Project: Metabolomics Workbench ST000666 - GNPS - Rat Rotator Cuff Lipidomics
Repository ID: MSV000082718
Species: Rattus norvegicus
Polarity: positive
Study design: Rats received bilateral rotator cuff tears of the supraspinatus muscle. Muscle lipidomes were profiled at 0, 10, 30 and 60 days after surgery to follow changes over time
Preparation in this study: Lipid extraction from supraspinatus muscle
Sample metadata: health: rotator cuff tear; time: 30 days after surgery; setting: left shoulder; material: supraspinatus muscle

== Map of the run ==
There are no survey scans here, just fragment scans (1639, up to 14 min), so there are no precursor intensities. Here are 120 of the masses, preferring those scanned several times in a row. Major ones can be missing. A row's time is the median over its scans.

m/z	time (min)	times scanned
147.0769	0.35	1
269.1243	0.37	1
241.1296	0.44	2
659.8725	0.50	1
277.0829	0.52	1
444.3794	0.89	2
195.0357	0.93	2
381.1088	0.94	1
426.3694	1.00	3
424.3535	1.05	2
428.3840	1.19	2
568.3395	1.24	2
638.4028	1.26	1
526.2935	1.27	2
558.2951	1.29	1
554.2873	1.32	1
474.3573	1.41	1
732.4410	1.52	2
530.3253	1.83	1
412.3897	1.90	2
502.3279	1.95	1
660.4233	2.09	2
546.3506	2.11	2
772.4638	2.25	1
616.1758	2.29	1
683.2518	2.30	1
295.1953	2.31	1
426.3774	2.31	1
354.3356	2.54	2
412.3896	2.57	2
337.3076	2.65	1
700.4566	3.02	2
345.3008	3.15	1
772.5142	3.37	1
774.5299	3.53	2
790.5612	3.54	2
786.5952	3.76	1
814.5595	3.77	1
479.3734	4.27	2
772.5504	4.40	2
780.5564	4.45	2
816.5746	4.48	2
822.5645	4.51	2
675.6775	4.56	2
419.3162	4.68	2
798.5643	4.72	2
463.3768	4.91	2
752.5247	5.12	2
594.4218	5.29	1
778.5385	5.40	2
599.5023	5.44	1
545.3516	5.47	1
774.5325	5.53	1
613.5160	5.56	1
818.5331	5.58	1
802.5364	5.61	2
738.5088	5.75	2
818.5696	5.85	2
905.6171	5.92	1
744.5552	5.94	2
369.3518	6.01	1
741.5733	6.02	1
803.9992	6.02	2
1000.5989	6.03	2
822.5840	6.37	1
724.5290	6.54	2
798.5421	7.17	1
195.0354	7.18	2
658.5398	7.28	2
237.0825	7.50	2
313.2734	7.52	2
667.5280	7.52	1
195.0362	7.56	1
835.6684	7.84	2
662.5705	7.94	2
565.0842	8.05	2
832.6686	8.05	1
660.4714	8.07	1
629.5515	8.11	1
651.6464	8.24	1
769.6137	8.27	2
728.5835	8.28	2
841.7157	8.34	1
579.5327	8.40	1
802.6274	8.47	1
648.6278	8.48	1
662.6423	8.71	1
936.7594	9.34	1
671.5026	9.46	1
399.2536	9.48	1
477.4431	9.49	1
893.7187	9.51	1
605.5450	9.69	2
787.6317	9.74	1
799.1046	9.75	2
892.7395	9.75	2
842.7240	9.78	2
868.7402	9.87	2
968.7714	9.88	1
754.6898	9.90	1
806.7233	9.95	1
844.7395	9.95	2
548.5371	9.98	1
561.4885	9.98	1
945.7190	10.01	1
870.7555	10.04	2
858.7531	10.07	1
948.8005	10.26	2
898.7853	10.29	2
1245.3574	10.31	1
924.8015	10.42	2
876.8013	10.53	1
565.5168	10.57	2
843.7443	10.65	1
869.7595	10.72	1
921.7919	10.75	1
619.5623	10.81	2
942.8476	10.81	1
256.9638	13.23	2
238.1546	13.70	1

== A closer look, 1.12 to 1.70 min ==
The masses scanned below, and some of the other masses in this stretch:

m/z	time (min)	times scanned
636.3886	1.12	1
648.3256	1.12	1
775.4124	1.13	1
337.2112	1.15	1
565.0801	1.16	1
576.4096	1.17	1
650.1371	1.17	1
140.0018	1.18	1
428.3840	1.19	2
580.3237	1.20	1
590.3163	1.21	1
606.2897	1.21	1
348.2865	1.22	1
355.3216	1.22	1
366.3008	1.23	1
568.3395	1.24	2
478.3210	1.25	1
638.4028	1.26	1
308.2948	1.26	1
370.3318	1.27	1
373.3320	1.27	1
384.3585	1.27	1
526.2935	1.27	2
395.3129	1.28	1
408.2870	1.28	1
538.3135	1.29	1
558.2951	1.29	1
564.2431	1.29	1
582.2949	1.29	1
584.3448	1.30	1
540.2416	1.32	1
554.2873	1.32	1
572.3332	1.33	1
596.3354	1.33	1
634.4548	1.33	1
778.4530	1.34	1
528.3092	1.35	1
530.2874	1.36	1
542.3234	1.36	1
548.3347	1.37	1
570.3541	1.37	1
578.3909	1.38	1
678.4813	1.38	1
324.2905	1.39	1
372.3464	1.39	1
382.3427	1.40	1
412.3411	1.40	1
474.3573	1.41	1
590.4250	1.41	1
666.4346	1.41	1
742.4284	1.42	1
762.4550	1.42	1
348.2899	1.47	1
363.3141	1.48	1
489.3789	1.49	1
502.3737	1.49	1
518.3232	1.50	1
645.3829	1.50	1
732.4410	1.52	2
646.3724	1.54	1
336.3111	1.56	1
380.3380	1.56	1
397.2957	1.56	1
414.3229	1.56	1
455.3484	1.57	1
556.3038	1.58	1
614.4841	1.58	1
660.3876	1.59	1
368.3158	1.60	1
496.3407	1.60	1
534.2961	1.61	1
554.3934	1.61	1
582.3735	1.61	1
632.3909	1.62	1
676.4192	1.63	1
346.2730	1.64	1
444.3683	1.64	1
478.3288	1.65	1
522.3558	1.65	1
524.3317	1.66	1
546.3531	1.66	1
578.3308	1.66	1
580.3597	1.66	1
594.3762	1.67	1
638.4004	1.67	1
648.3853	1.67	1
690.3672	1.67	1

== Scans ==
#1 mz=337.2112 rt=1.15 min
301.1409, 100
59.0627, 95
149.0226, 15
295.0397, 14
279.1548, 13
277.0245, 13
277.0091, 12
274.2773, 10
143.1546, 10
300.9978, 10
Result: Likely metal adduct ion.

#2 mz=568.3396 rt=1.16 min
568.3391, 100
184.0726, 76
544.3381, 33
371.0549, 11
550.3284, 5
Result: A weak lead: LPC 22:6, C30H50NO7P, [M+H]+.
Peak assignments: m/z 550.3284 C30H49NO6P+ (loss of H2O); m/z 568.3391 C30H51NO7P+ precursor

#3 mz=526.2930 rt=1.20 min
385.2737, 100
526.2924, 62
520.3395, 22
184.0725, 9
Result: Composition C27H45NO7P+; not identified further.
Peak assignments: m/z 385.2737 C25H37O3+; m/z 526.2924 C27H45NO7P+ precursor

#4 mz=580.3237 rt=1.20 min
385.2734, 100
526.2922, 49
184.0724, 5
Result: A weak lead: PE 22:2;O2, C27H50NO10P, [M+H]+.
Peak assignments: m/z 526.2922 C27H45NO7P+ (loss of 3 H2O)

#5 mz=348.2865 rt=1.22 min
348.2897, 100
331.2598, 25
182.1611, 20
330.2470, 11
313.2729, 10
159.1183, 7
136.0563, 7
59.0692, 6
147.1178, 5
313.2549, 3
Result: Mass differences fit NH3 to 331.2598. Formula: undetermined. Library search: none.

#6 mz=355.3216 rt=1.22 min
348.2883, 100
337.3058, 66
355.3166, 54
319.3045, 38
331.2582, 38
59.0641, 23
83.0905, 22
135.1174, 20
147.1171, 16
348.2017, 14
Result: Small ions: 147.1171 C11H15+, 135.1174 C10H15+. Formula: undetermined. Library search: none.

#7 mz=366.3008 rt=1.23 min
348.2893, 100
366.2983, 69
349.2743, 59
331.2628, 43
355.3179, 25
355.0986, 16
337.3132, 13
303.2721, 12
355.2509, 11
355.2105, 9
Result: Composition C22H40NO3+; not identified further.
Peak assignments: m/z 331.2628 C22H35O2+ (loss of H2O + NH3); m/z 348.2893 C22H38NO2+ (loss of H2O); m/z 349.2743 C22H37O3+ (loss of NH3); m/z 366.2983 C22H40NO3+ precursor

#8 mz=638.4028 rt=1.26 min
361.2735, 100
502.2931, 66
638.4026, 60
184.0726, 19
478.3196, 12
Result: Ranked ion formulas (unconfirmed): C31H61NO10P+ 0.28. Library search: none.

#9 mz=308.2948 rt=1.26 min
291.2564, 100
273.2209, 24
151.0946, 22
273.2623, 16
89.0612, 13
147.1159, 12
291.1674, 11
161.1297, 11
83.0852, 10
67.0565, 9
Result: Tentative composition C20H38NO+.

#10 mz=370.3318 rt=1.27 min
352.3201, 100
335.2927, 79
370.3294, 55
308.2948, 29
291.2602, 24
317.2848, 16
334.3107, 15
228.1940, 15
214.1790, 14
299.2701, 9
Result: Composition C22H44NO3+; not identified further.
Peak assignments: m/z 214.1790 C12H24NO2+; m/z 308.2948 C20H38NO+ (loss of C2H6O2); m/z 317.2848 C22H37O+ (loss of 2 H2O + NH3); m/z 334.3107 C22H40NO+ (loss of 2 H2O); m/z 335.2927 C22H39O2+ (loss of H2O + NH3); m/z 352.3201 C22H42NO2+ (loss of H2O); m/z 370.3294 C22H44NO3+ precursor

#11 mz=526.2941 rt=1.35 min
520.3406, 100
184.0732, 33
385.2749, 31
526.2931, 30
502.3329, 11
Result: Tentative composition C27H45NO7P+. Some main peaks are unassigned, so the spectrum may be mixed.

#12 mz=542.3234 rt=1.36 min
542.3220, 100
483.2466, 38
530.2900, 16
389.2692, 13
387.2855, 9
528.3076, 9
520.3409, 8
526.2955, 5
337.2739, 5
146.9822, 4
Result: Tentative composition C28H49NO7P+.

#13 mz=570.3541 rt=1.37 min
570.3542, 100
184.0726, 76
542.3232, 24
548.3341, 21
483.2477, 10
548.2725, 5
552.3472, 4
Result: Likely the lipid LPC 22:5 (C30H52NO7P, [M+H]+).
Peak assignments: m/z 542.3232 C28H49NO7P+ (loss of C2H4); m/z 552.3472 C30H51NO6P+ (loss of H2O); m/z 570.3542 C30H53NO7P+ precursor

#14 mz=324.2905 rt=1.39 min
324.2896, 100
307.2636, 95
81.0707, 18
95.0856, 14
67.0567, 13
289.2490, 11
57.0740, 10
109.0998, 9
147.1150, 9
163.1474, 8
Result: Tentative composition C20H38NO2+. This scan alone may not settle the call.
Peak assignments: m/z 81.0707 C6H9+; m/z 95.0856 C7H11+; m/z 163.1474 C12H19+; m/z 307.2636 C20H35O2+ (loss of NH3); m/z 324.2896 C20H38NO2+ precursor

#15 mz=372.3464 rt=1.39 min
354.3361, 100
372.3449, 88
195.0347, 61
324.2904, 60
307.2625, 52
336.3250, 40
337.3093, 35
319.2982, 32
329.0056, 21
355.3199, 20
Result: Composition C22H46NO3+; not identified further.
Peak assignments: m/z 319.2982 C22H39O+ (loss of 2 H2O + NH3); m/z 324.2904 C20H38NO2+; m/z 336.3250 C22H42NO+ (loss of 2 H2O); m/z 337.3093 C22H41O2+ (loss of H2O + NH3); m/z 354.3361 C22H44NO2+ (loss of H2O); m/z 355.3199 C22H43O3+ (loss of NH3); m/z 372.3449 C22H46NO3+ precursor

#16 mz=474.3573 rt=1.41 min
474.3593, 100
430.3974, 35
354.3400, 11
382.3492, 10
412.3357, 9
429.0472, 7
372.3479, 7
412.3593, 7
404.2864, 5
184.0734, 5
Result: Formula: undetermined. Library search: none.

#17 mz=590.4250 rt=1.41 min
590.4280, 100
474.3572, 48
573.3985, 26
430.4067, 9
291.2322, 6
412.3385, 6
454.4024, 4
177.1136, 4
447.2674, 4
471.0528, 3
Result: Tentative composition C31H60NO9+. This scan alone may not settle the call.
Peak assignments: m/z 291.2322 C19H31O2+; m/z 430.4067 C29H52NO+; m/z 474.3572 C29H48NO4+; m/z 573.3985 C31H57O9+ (loss of NH3); m/z 590.4280 C31H60NO9+ precursor

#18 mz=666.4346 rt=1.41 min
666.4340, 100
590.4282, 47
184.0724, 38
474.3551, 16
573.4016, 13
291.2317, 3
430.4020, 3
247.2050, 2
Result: Tentative composition C33H65NO10P+.

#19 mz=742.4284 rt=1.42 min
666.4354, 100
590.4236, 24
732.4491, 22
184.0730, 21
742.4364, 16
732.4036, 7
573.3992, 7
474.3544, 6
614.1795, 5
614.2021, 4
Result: Ranked ion formulas (unconfirmed): C38H65NO11P+ 0.08. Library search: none.

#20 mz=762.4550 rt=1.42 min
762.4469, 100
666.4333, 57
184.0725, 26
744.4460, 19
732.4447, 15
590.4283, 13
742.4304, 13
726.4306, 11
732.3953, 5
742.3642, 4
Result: Mass differences fit H2O to 744.4460, CH2O to 732.4447. Formula: undetermined. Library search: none.

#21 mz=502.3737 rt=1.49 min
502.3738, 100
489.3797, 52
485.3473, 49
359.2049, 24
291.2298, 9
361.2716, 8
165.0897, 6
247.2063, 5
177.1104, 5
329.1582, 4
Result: Composition C27H52NO7+; not identified further. This scan alone may not settle the call.

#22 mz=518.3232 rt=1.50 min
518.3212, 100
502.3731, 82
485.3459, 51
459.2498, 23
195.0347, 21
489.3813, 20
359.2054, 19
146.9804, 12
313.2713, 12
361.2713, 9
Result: Composition C24H50NNaO7P+; not identified further.

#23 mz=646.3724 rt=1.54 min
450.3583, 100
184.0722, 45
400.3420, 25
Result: Tentative composition C32H57NO10P+.
Peak assignments: m/z 400.3420 C23H46NO4+; m/z 450.3583 C27H48NO4+

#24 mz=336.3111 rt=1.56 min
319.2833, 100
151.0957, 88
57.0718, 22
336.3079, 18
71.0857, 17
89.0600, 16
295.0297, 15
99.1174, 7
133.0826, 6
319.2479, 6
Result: Tentatively Triethylene Glycol Monododecyl Ether, CCCCCCCCCCCCOCCOCCOCCO or a related isomer (C18H38O4, [M+NH4]+).
Peak assignments: m/z 71.0857 C5H11+; m/z 99.1174 C7H15+; m/z 151.0957 C6H15O4+; m/z 319.2833 C18H39O4+ (loss of NH3); m/z 336.3079 C18H42NO4+ precursor

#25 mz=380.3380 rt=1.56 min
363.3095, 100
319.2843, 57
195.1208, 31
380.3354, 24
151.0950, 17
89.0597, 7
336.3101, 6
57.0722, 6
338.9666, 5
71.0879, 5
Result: Likely 3,6,9,12-Tetraoxatetracosan-1-ol, CCCCCCCCCCCCOCCOCCOCCOCCO or a close isomer (C20H42O5, [M+NH4]+). Class: Organooxygen compounds. This scan alone may not settle the call.
Peak assignments: m/z 319.2843 C18H39O4+ (loss of C2H7NO); m/z 363.3095 C20H43O5+ (loss of NH3); m/z 380.3354 C20H46NO5+ precursor

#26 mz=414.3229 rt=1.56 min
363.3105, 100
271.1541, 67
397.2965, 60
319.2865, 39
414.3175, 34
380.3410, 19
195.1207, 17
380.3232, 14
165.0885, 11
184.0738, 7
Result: Mass differences fit NH3 to 397.2965. Ranked ion formulas (unconfirmed): C23H44NO5+ 0.57. Assuming C23H44NO5+: assigned product ions: 397.2965 C23H41O5+, 271.1541 C14H23O5+. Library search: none.

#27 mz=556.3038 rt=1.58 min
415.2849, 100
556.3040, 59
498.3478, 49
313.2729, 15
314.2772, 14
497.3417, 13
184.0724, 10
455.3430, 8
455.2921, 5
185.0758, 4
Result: Tentative composition C28H47NO8P+. This scan alone may not settle the call.
Peak assignments: m/z 313.2729 C19H37O3+; m/z 415.2849 C26H39O4+; m/z 455.2921 C25H44O5P+; m/z 556.3040 C28H47NO8P+ precursor

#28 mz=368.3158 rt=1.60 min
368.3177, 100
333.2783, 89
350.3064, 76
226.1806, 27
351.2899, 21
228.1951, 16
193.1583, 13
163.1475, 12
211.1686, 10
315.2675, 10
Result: Likely formula C22H41NO3 ([M+H]+, ion C22H42NO3+).
Peak assignments: m/z 163.1475 C12H19+; m/z 193.1583 C13H21O+; m/z 211.1686 C13H23O2+; m/z 226.1806 C13H24NO2+; m/z 228.1951 C13H26NO2+; m/z 315.2675 C22H35O+ (loss of 2 H2O + NH3); m/z 333.2783 C22H37O2+ (loss of H2O + NH3); m/z 350.3064 C22H40NO2+ (loss of H2O); m/z 351.2899 C22H39O3+ (loss of NH3); m/z 368.3177 C22H42NO3+ precursor

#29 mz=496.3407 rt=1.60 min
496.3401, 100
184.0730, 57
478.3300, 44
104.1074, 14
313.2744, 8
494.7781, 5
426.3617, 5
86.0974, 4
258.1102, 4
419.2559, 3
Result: lysophosphatidylcholine; LPC 16:0; C24H50NO7P; [M+H]+.
Peak assignments: m/z 86.0974 C5H12N+; m/z 104.1074 C5H14NO+; m/z 258.1102 C8H21NO6P+; m/z 313.2744 C19H37O3+; m/z 419.2559 C21H40O6P+; m/z 478.3300 C24H49NO6P+ (loss of H2O); m/z 496.3401 C24H51NO7P+ precursor

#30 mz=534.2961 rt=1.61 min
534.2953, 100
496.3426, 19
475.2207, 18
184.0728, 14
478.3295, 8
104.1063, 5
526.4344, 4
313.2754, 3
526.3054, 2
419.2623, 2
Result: Appears at about the same time as scan 29, and the two masses fit one molecule, C24H50NO7P, as [M+H]+ there and [M+K]+ here. So this ion is probably C24H50KNO7P+.
Peak assignments: m/z 104.1063 C5H14NO+; m/z 313.2754 C19H37O3+; m/z 475.2207 C21H41KO7P+ (loss of C3H9N); m/z 478.3295 C24H49NO6P+ (loss of HKO); m/z 534.2953 C24H50KNO7P+ precursor

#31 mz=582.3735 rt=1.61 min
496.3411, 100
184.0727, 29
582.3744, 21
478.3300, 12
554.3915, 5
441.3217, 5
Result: Ranked ion formulas (unconfirmed): C28H57NO9P+ 0.13. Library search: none.

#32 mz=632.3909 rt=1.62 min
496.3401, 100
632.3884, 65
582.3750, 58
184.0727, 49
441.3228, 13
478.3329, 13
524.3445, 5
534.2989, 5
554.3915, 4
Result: Likely the lipid PS 26:1 (C32H60NO10P, [M+H-H2O]+).
Peak assignments: m/z 441.3228 C25H45O6+; m/z 478.3329 C31H44NO3+; m/z 534.2989 C29H45NO6P+; m/z 582.3750 C28H57NO9P+ (loss of C4H2); m/z 632.3884 C32H59NO9P+ precursor

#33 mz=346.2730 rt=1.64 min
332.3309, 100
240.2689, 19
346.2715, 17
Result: Tentative composition C22H36NO2+. This scan alone may not settle the call. Some main peaks are unassigned, so the spectrum may be mixed.

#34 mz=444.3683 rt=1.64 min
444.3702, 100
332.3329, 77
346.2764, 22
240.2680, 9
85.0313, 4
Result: Ranked ion formulas (unconfirmed): C25H50NO5+ 0.71. Assuming C25H50NO5+: assigned ions: 332.3329 C23H42N+, 240.2680 C16H34N+. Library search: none.

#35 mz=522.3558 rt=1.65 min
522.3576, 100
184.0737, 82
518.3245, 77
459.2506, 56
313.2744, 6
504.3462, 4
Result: Composition C26H53NO7P+; not identified further.

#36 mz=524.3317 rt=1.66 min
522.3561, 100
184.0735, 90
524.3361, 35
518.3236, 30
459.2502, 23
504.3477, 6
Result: Likely formula C25H50NO8P ([M+H]+, ion C25H51NO8P+). Some main peaks are unassigned, so the spectrum may be mixed.

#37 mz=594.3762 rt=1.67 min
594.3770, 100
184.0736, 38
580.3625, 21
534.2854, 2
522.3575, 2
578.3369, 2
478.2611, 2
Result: A weak lead: PC 21:1;O, C29H56NO9P, [M+H]+.
Peak assignments: m/z 522.3575 C26H53NO7P+ (loss of C3H4O2); m/z 580.3625 C28H55NO9P+ (loss of CH2); m/z 594.3770 C29H57NO9P+ precursor

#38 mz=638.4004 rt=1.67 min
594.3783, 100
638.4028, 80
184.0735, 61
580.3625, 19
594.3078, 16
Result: Ranked ion formulas (unconfirmed): C31H61NO10P+ 0.16. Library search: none.

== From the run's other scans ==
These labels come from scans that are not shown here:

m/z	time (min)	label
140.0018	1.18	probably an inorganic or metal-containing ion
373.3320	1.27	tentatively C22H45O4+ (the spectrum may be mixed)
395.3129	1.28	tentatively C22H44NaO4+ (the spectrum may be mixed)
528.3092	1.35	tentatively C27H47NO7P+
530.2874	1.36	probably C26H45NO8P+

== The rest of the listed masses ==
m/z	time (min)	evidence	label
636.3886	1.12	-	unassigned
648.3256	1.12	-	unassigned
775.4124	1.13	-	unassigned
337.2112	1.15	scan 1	probably a metal adduct ion
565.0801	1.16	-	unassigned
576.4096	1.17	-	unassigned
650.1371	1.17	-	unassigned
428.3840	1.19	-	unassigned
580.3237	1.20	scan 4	tentatively PE 22:2;O2, C27H50NO10P [M+H]+
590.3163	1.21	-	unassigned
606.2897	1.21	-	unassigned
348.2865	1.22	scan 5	unassigned
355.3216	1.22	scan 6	unassigned
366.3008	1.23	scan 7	C22H40NO3+
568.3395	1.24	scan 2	tentatively LPC 22:6, C30H50NO7P [M+H]+
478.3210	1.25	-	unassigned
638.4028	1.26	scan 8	unassigned
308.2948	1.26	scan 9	tentatively C20H38NO+
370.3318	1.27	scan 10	C22H44NO3+
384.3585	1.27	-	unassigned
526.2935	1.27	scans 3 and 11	C27H45NO7P+
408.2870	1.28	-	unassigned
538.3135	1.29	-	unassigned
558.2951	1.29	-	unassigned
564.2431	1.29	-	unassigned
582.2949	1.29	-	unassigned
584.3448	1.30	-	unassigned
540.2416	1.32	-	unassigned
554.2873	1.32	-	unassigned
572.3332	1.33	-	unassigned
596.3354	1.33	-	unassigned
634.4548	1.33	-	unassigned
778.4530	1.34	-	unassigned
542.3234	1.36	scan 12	tentatively C28H49NO7P+
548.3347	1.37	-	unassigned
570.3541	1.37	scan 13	likely LPC 22:5, C30H52NO7P [M+H]+
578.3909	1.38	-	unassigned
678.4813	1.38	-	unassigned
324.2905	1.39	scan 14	tentatively C20H38NO2+
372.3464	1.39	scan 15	C22H46NO3+
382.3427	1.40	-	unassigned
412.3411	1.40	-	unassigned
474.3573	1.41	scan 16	unassigned
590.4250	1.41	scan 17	tentatively C31H60NO9+
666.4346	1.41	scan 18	tentatively C33H65NO10P+
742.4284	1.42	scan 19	unassigned
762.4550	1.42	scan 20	unassigned
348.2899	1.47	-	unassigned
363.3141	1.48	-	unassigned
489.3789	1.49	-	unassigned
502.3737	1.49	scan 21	probably C27H52NO7+
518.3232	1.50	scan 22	probably C24H50NNaO7P+
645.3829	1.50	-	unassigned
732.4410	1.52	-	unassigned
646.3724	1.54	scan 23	tentatively C32H57NO10P+
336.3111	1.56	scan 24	tentatively Triethylene Glycol Monododecyl Ether or an isomer, C18H38O4 [M+NH4]+, usually a lab contaminant
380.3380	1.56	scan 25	likely 3,6,9,12-Tetraoxatetracosan-1-ol or an isomer, C20H42O5 [M+NH4]+, usually a lab contaminant
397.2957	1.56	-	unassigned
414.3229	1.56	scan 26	unassigned
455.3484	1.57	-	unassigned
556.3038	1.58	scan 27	tentatively C28H47NO8P+
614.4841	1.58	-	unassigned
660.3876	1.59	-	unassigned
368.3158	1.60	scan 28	probably C22H41NO3 [M+H]+
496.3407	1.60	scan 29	LPC 16:0, C24H50NO7P [M+H]+
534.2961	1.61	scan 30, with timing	probably [M+K]+ of the molecule that gives 496.3407 (LPC 16:0)
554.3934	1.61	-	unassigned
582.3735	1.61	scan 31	unassigned
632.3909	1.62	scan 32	likely PS 26:1, C32H60NO10P [M+H-H2O]+
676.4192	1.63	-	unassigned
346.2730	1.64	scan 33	tentatively C22H36NO2+ (the spectrum may be mixed)
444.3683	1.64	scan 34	unassigned
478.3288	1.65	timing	probably [M+H-H2O]+ of the molecule that gives 496.3407 (LPC 16:0)
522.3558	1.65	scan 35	probably C26H53NO7P+
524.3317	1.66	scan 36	probably C25H50NO8P [M+H]+ (the spectrum may be mixed)
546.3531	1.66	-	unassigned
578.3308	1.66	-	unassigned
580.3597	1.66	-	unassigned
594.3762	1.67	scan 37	tentatively PC 21:1;O, C29H56NO9P [M+H]+
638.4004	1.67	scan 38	unassigned
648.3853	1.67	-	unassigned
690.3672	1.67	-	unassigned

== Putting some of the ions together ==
- At 1.60 min, 3 masses probably come from one molecule, LPC 16:0 (C24H50NO7P): 496.3407 [M+H]+, 534.2961 [M+K]+ and 478.3288 [M+H-H2O]+.